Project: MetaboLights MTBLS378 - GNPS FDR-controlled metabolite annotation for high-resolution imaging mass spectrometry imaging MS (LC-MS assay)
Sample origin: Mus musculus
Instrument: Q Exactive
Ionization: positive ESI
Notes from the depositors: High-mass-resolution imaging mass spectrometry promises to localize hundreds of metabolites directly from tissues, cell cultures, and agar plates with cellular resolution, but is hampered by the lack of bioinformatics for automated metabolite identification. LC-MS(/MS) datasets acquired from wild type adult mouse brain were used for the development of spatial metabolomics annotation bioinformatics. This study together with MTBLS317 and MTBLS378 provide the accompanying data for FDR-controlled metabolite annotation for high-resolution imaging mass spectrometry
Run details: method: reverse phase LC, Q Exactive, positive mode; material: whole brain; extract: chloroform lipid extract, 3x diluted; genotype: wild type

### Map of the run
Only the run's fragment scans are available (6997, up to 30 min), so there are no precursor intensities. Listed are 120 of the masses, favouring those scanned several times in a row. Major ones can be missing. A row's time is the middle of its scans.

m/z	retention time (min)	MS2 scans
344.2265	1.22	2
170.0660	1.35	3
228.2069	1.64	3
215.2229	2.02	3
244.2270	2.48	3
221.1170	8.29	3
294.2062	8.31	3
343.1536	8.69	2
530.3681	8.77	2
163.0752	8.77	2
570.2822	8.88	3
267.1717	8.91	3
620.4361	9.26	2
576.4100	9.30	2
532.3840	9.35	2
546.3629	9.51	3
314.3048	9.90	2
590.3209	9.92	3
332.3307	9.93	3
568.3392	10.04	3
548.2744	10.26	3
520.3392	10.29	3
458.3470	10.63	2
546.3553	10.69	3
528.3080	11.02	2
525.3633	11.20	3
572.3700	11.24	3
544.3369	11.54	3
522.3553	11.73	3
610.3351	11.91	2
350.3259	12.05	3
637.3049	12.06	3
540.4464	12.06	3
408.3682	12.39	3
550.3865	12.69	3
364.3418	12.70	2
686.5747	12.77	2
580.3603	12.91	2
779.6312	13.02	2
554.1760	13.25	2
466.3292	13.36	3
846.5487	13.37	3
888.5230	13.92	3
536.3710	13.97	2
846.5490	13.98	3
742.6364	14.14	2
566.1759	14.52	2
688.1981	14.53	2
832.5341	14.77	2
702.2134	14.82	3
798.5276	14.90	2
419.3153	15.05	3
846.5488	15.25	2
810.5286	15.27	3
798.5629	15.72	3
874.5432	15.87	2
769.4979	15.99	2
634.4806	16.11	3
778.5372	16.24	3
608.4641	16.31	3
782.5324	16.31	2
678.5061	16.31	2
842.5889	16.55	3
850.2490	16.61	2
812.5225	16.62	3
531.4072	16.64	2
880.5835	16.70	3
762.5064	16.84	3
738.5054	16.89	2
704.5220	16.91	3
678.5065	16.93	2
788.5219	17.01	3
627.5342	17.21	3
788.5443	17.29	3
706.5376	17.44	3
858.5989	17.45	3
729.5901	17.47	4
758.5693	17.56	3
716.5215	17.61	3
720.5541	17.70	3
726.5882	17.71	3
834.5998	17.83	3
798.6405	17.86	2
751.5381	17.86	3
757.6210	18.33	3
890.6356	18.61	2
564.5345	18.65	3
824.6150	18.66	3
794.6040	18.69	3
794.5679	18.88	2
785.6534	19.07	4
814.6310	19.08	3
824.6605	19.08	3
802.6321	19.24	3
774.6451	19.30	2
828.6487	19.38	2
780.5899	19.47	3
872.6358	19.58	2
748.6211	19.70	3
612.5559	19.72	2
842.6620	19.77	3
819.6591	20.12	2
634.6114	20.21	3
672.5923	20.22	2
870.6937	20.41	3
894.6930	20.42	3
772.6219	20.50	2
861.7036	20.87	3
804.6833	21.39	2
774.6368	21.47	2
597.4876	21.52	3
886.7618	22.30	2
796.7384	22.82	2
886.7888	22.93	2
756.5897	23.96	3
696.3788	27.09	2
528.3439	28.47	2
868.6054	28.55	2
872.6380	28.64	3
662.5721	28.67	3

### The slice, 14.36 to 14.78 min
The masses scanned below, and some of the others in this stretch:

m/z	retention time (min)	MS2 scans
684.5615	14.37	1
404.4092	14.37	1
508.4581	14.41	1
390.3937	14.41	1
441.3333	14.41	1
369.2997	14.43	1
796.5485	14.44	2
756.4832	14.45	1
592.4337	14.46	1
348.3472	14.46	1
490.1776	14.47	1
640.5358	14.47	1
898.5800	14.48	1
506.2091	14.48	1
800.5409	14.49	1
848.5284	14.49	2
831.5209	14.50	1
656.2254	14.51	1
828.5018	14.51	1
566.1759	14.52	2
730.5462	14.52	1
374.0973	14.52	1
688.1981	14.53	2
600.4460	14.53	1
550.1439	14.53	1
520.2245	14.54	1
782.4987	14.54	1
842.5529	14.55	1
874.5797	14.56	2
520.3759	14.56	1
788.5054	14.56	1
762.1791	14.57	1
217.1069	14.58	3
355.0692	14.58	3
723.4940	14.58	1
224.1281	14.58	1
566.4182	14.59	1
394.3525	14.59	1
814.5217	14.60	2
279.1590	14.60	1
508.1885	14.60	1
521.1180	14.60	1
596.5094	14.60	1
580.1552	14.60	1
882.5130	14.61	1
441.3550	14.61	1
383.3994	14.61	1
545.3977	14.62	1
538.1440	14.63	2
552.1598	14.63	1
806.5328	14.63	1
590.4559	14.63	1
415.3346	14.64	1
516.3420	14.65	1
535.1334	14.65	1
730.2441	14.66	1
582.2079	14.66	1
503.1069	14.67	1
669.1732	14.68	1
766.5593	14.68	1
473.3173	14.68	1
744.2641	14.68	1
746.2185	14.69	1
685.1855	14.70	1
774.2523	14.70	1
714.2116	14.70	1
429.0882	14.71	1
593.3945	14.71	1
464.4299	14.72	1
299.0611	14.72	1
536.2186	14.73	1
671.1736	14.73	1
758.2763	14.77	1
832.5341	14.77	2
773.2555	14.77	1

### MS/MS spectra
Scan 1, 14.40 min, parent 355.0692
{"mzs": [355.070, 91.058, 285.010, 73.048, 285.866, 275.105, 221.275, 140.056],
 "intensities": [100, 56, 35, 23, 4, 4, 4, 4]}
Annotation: Reads as siloxane background ion.

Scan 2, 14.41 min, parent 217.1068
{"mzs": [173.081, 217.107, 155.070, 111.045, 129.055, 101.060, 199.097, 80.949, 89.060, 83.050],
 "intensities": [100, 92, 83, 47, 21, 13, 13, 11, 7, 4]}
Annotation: [M+H]+ of C10H16O5; best candidate, uncertain: Lactone G (AA-DEG), O=C1CCCCC(=O)OCCOCCO1.
Fragment ions:
  217.107: C10H17O5+ precursor
  199.097: C10H15O4+ loss of H2O
  173.081: C8H13O4+ loss of C2H4O
  155.070: C8H11O3+ loss of C2H6O2
  129.055: C6H9O3+ loss of C4H8O2
  111.045: C6H7O2+
  101.060: C5H9O2+
  89.060: C4H9O2+
  83.050: C5H7O+
Ranked candidates for C10H16O5 [M+H]+:
  Lactone G (AA-DEG), O=C1CCCCC(=O)OCCOCCO1, p=0.61
  something else, p=0.39

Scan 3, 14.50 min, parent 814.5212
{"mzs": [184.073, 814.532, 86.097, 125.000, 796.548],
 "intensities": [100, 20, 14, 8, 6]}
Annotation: Ion formula probably C43H77NO11P+. Class: Glycerophospholipids.
Fragment ions:
  814.532: C43H77NO11P+ precursor
  125.000: C2H6O4P+
  86.097: C5H12N+

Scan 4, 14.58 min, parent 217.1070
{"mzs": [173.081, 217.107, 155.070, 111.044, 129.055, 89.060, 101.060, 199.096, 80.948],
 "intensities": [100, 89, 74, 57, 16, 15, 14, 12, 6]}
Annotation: [M+H]+ of C10H16O5; best candidate, uncertain: Lactone G (AA-DEG), O=C1CCCCC(=O)OCCOCCO1.
Fragment ions:
  217.107: C10H17O5+ precursor
  199.096: C10H15O4+ loss of H2O
  173.081: C8H13O4+ loss of C2H4O
  155.070: C8H11O3+ loss of C2H6O2
  129.055: C6H9O3+ loss of C4H8O2
  111.044: C6H7O2+
  101.060: C5H9O2+
  89.060: C4H9O2+
Ranked candidates for C10H16O5 [M+H]+:
  Lactone G (AA-DEG), O=C1CCCCC(=O)OCCOCCO1, p=0.61
  something else, p=0.39

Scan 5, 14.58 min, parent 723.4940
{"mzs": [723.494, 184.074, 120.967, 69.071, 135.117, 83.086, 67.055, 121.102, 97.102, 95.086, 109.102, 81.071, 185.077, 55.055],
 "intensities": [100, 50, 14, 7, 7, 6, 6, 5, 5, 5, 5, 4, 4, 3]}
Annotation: Fragments with one fitting formula: 135.117 C10H15+, 121.102 C9H13+, 109.102 C8H13+, 97.102 C7H13+, 95.086 C7H11+, 83.086 C6H11+, 81.071 C6H9+, 69.071 C5H9+.

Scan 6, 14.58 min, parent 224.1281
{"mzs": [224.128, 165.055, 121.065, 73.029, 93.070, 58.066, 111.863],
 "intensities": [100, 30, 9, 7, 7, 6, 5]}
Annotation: Ion formula C12H18NO3+; adduct and structure open.
Fragment ions:
  224.128: C12H18NO3+ precursor
  165.055: C9H9O3+ loss of C3H9N
  121.065: C8H9O+
  93.070: C7H9+
  73.029: C3H5O2+
  58.066: C3H8N+

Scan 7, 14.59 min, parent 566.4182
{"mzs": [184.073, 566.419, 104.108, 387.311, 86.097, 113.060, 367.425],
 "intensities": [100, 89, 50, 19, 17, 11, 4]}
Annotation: LPC 21:0, C29H60NO7P, [M+H]+; lysophosphatidylcholine by its class-specific fragments.
Fragment ions:
  566.419: C29H61NO7P+ precursor
  113.060: C6H9O2+
  104.108: C5H14NO+
  86.097: C5H12N+

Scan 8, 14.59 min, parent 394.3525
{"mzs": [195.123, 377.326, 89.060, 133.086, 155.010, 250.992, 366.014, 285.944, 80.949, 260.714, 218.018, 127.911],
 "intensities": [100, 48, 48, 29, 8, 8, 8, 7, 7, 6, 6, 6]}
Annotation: Ion formula probably C21H48NO5+. This spectrum alone may not be enough to confirm it.
Fragment ions:
  195.123: C8H19O5+
Ranked candidates for C21H44O5 [M+NH4]+:
  2-[2-[2-(2-tridecoxyethoxy)ethoxy]ethoxy]ethanol, CCCCCCCCCCCCCOCCOCCOCCOCCO, p=0.10
  something else, p=0.90

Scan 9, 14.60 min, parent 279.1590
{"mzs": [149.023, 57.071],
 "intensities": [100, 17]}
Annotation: [M+H]+ of C16H22O4; a weak lead is Dibutyl phthalate, CCCCOC(=O)c1ccccc1C(=O)OCCCC or something close to it. Class: Benzene and substituted derivatives.
Fragment ions:
  149.023: C8H5O3+
  57.071: C4H9+

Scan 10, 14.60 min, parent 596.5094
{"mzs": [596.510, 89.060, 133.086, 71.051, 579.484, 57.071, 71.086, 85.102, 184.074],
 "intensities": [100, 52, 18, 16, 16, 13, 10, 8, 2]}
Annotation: [M+NH4]+ of C32H66O8; a weak lead is CCCCCCCCCCCCCCCCCCOCCOCCOCCOCCOCCOCCOCCO or something close to it. Class: Organooxygen compounds.
Fragment ions:
  596.510: C32H70NO8+ precursor
  579.484: C32H67O8+ loss of NH3
  85.102: C6H13+
  71.086: C5H11+
  57.071: C4H9+

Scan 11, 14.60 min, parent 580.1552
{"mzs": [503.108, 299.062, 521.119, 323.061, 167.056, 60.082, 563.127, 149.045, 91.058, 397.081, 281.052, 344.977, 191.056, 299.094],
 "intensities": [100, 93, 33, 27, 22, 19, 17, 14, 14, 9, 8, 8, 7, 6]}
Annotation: Reads as siloxane background ion.

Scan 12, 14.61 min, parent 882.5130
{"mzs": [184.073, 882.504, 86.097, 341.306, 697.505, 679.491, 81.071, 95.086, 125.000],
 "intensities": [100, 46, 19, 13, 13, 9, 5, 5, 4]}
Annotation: Fragments with one fitting formula: 95.086 C7H11+, 86.097 C5H12N+, 81.071 C6H9+.

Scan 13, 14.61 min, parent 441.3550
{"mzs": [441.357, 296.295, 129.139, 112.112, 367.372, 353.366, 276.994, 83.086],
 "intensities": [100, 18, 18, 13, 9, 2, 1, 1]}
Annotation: Fragments with one fitting formula: 129.139 C7H17N2+, 112.112 C7H14N+, 83.086 C6H11+.

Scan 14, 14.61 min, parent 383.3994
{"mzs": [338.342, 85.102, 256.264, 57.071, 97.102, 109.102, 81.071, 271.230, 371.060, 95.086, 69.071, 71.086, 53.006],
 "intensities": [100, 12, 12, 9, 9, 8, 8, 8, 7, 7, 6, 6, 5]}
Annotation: [M+H]+ of C24H50N2O; a weak lead is 4-(dimethylamino)-N-octadecylbutanamide, CCCCCCCCCCCCCCCCCCNC(=O)CCCN(C)C or something close to it. Class: Fatty Acyls.
Fragment ions:
  338.342: C22H44NO+ loss of C2H7N
  256.264: C16H34NO+
  109.102: C8H13+
  97.102: C7H13+
  95.086: C7H11+
  85.102: C6H13+
  81.071: C6H9+
  71.086: C5H11+
  69.071: C5H9+
  57.071: C4H9+

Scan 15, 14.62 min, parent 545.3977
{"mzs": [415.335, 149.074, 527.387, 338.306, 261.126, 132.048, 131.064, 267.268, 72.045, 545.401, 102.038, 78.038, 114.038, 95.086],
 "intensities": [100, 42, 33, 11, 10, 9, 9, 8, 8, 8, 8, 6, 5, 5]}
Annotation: Ion C29H57N2O5S+, likely [M+H]+ of C29H56N2O5S; structure open. Class: Fatty Acyls.
Fragment ions:
  545.401: C29H57N2O5S+ precursor
  415.335: C26H43N2O2+
  338.306: C21H40NO2+
  149.074: C5H13N2OS+
  132.048: C5H10NOS+
  131.064: C5H11N2S+
  114.038: C5H8NS+
  102.038: C4H8NS+
  95.086: C7H11+
  78.038: C2H8NS+
  72.045: C3H6NO+
Ranked candidates for C29H56N2O5S [M+H]+:
  CCCCCCCCCCCCCCCCCC(=O)SCCNC(=O)CCNC(=O)C(O)C(C)(C)CO (in silico), p=0.21
  something else, p=0.79

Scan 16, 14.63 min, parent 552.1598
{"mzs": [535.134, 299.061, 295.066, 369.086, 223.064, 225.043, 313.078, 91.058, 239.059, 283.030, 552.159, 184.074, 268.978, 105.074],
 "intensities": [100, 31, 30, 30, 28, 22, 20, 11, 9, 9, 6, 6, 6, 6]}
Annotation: Reads as siloxane background ion.

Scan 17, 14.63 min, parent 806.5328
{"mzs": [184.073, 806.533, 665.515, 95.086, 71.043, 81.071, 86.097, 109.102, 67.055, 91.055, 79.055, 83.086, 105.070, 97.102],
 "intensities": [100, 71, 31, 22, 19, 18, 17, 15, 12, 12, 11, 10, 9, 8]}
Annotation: Ion formula C45H77NO9P+; adduct and structure open. Class: Glycerophospholipids.
Fragment ions:
  806.533: C45H77NO9P+ precursor
  109.102: C8H13+
  105.070: C8H9+
  97.102: C7H13+
  95.086: C7H11+
  91.055: C7H7+
  86.097: C5H12N+
  83.086: C6H11+
  81.071: C6H9+
  79.055: C6H7+
  67.055: C5H7+

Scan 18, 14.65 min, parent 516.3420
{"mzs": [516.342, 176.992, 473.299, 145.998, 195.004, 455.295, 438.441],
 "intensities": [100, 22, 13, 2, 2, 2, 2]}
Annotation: Likely the lipid LPE O-20:1 (C25H52NO6P, [M+Na]+).
Fragment ions:
  516.342: C25H52NNaO6P+ precursor
  195.004: C3H9NaO6P+
  176.992: C3H7NaO5P+
  145.998: C2H6NNaO3P+

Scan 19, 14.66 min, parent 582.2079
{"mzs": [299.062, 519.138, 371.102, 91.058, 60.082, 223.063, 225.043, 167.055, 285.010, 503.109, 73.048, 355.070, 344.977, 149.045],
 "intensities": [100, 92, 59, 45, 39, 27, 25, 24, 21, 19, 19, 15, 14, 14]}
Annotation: Fragments with one fitting formula: 149.045 C5H9O5+, 60.082 C3H10N+.

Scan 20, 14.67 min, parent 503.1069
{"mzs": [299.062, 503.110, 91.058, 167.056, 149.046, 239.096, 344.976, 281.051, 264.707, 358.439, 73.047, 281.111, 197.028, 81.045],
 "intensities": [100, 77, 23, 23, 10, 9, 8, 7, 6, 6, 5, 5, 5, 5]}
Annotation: Reads as siloxane background ion.

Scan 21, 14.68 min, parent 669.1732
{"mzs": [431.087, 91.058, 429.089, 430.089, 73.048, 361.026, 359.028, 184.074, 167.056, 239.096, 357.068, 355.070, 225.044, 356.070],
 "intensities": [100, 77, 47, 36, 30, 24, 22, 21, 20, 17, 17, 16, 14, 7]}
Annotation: Reads as siloxane background ion.

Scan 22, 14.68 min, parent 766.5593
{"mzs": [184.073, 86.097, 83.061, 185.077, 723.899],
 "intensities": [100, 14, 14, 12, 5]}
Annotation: Fragments with one fitting formula: 86.097 C5H12N+, 83.061 C4H7N2+.

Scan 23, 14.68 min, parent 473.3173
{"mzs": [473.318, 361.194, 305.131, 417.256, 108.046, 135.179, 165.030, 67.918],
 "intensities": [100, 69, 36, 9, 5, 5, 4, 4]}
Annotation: Ion C29H46O3P+, likely [M+H]+ of C29H45O3P; structure open. Class: Benzene and substituted derivatives.
Fragment ions:
  473.318: C29H46O3P+ precursor
  417.256: C25H38O3P+ loss of C4H8
  361.194: C21H30O3P+
  305.131: C17H22O3P+
Ranked candidates for C29H45O3P [M+H]+:
  CC(C)(C)c1ccc(OP(C)(=O)Oc2ccc(C(C)(C)C)cc2C(C)(C)C)c(C(C)(C)C)c1, p=0.25
  bis(2,4-ditert-butylphenyl) methyl phosphite, COP(Oc1ccc(C(C)(C)C)cc1C(C)(C)C)Oc1ccc(C(C)(C)C)cc1C(C)(C)C, p=0.14
  Cc1cc(C(C)(C)C)c(OP(O)Oc2ccc(C(C)(C)C)cc2C(C)(C)C)c(C(C)(C)C)c1, p=0.11
  something else, p=0.50

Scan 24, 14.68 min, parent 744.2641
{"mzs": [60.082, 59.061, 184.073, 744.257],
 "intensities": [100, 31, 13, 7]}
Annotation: Fragments with one fitting formula: 60.082 C3H10N+, 59.061 C2H7N2+.

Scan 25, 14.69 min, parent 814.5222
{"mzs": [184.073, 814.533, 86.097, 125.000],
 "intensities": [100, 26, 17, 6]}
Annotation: Ion formula probably C43H77NO11P+. Class: Glycerophospholipids.
Fragment ions:
  814.533: C43H77NO11P+ precursor
  125.000: C2H6O4P+
  86.097: C5H12N+

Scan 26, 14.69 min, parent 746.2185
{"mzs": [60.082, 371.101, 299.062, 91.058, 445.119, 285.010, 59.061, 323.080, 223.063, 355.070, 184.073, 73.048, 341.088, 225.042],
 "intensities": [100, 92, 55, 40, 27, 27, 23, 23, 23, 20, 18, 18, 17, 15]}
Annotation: Fragments with one fitting formula: 60.082 C3H10N+, 59.061 C2H7N2+.

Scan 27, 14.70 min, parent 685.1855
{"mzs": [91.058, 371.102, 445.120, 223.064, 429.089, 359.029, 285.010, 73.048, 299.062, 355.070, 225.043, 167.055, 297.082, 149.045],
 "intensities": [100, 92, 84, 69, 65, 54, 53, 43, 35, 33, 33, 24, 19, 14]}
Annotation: Reads as siloxane background ion. A better scan would help confirm this.

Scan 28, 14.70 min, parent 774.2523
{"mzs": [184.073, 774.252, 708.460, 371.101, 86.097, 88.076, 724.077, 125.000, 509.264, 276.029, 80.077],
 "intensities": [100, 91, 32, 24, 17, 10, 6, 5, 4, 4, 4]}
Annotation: Fragments with one fitting formula: 88.076 C4H10NO+, 86.097 C5H12N+.

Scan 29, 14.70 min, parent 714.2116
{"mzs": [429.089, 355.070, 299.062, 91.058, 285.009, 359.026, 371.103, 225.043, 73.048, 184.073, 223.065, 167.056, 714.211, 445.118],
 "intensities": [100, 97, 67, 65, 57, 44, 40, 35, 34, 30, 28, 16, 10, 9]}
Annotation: Reads as siloxane background ion.

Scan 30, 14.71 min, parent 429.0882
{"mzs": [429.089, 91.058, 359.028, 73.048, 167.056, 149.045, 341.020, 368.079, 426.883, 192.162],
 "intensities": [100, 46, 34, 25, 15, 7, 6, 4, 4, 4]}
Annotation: Reads as siloxane background ion.

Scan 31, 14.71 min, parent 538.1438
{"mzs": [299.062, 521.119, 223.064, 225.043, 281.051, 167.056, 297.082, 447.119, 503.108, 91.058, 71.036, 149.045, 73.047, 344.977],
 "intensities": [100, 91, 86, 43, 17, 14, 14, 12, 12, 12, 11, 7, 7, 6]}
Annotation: Neutral losses: NH3 to 521.119, H2O + NH3 to 503.108. Fragments with one fitting formula: 149.045 C5H9O5+.

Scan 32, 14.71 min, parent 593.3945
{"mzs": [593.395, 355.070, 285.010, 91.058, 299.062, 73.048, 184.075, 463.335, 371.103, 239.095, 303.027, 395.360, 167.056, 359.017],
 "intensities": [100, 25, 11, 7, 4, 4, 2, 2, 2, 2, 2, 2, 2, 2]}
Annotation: Ion formula probably C31H58N2NaO5S+. This ion alone may not settle the call.

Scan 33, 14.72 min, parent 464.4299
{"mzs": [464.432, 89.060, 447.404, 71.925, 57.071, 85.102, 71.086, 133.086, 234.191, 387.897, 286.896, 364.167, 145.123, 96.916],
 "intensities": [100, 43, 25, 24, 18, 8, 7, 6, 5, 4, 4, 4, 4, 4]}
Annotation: [M+NH4]+ of C26H54O5; a weak lead is 2-[2-[2-(2-octadecoxyethoxy)ethoxy]ethoxy]ethanol, CCCCCCCCCCCCCCCCCCOCCOCCOCCOCCO or something close to it. Class: Organooxygen compounds.
Fragment ions:
  464.432: C26H58NO5+ precursor
  145.123: C8H17O2+
  85.102: C6H13+
  71.086: C5H11+
  57.071: C4H9+

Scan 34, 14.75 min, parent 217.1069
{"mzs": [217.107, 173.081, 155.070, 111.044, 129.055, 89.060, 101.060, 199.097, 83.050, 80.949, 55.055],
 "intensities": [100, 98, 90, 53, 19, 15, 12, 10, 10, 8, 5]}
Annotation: Ion formula C10H17O5+; adduct and structure open.
Fragment ions:
  217.107: C10H17O5+ precursor
  199.097: C10H15O4+ loss of H2O
  173.081: C8H13O4+ loss of C2H4O
  155.070: C8H11O3+ loss of C2H6O2
  129.055: C6H9O3+ loss of C4H8O2
  111.044: C6H7O2+
  101.060: C5H9O2+
  89.060: C4H9O2+
  83.050: C5H7O+
  55.055: C4H7+

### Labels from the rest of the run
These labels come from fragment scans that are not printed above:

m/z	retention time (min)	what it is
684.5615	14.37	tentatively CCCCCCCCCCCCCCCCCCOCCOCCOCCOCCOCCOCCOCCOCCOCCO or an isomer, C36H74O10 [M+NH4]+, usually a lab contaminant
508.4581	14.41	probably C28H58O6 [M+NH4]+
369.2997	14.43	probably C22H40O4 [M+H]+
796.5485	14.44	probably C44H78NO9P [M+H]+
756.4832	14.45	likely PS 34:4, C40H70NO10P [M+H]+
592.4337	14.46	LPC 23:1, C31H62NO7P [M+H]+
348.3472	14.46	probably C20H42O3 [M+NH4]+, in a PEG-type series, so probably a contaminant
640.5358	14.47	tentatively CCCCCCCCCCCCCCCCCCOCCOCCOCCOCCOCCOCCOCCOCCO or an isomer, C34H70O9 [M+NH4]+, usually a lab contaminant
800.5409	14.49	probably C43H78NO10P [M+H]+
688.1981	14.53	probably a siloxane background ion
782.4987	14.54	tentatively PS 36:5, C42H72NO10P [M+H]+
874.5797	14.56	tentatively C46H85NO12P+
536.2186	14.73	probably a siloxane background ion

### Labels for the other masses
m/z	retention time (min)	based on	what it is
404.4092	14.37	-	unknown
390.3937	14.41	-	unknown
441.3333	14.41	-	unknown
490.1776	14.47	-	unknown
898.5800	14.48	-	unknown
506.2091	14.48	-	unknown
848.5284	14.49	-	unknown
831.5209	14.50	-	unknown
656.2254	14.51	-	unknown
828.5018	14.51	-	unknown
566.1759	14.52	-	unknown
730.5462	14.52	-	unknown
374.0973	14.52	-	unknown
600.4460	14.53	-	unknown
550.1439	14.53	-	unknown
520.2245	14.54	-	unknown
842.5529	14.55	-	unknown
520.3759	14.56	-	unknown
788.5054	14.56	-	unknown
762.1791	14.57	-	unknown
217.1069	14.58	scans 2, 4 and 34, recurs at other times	tentatively Lactone G (AA-DEG), C10H16O5 [M+H]+, usually a lab contaminant (perhaps background, or a peak's tail)
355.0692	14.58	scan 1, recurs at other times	probably a siloxane background ion (perhaps background, or a peak's tail)
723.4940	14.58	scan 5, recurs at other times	unknown (perhaps background, or a peak's tail)
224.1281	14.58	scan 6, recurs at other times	C12H18NO3+ (perhaps background, or a peak's tail)
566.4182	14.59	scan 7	LPC 21:0, C29H60NO7P [M+H]+
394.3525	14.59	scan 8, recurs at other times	tentatively C21H48NO5+ (perhaps background, or a peak's tail)
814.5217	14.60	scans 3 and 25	tentatively C43H77NO11P+
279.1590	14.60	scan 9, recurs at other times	tentatively Dibutyl phthalate or an isomer, C16H22O4 [M+H]+, usually a lab contaminant (perhaps background, or a peak's tail)
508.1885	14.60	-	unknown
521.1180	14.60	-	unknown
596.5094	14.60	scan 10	tentatively CCCCCCCCCCCCCCCCCCOCCOCCOCCOCCOCCOCCOCCO or an isomer, C32H66O8 [M+NH4]+, usually a lab contaminant
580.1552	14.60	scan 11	probably a siloxane background ion
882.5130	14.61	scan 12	unknown
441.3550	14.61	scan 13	unknown
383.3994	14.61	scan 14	tentatively 4-(dimethylamino)-N-octadecylbutanamide or an isomer, C24H50N2O [M+H]+
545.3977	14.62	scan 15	probably C29H56N2O5S [M+H]+
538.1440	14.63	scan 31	unknown
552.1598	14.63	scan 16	probably a siloxane background ion
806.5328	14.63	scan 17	C45H77NO9P+
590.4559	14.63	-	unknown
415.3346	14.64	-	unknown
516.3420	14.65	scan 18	likely LPE O-20:1, C25H52NO6P [M+Na]+
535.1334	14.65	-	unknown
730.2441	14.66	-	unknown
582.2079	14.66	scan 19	unknown
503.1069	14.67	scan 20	probably a siloxane background ion
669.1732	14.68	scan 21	probably a siloxane background ion
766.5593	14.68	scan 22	unknown
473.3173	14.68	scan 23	probably C29H45O3P [M+H]+
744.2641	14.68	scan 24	unknown
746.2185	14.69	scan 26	unknown
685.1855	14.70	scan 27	probably a siloxane background ion
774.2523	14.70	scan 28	unknown
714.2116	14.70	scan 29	probably a siloxane background ion
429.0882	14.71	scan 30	probably a siloxane background ion
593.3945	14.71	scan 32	tentatively C31H58N2NaO5S+
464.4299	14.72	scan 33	tentatively 2-[2-[2-(2-octadecoxyethoxy)ethoxy]ethoxy]ethanol or an isomer, C26H54O5 [M+NH4]+, usually a lab contaminant
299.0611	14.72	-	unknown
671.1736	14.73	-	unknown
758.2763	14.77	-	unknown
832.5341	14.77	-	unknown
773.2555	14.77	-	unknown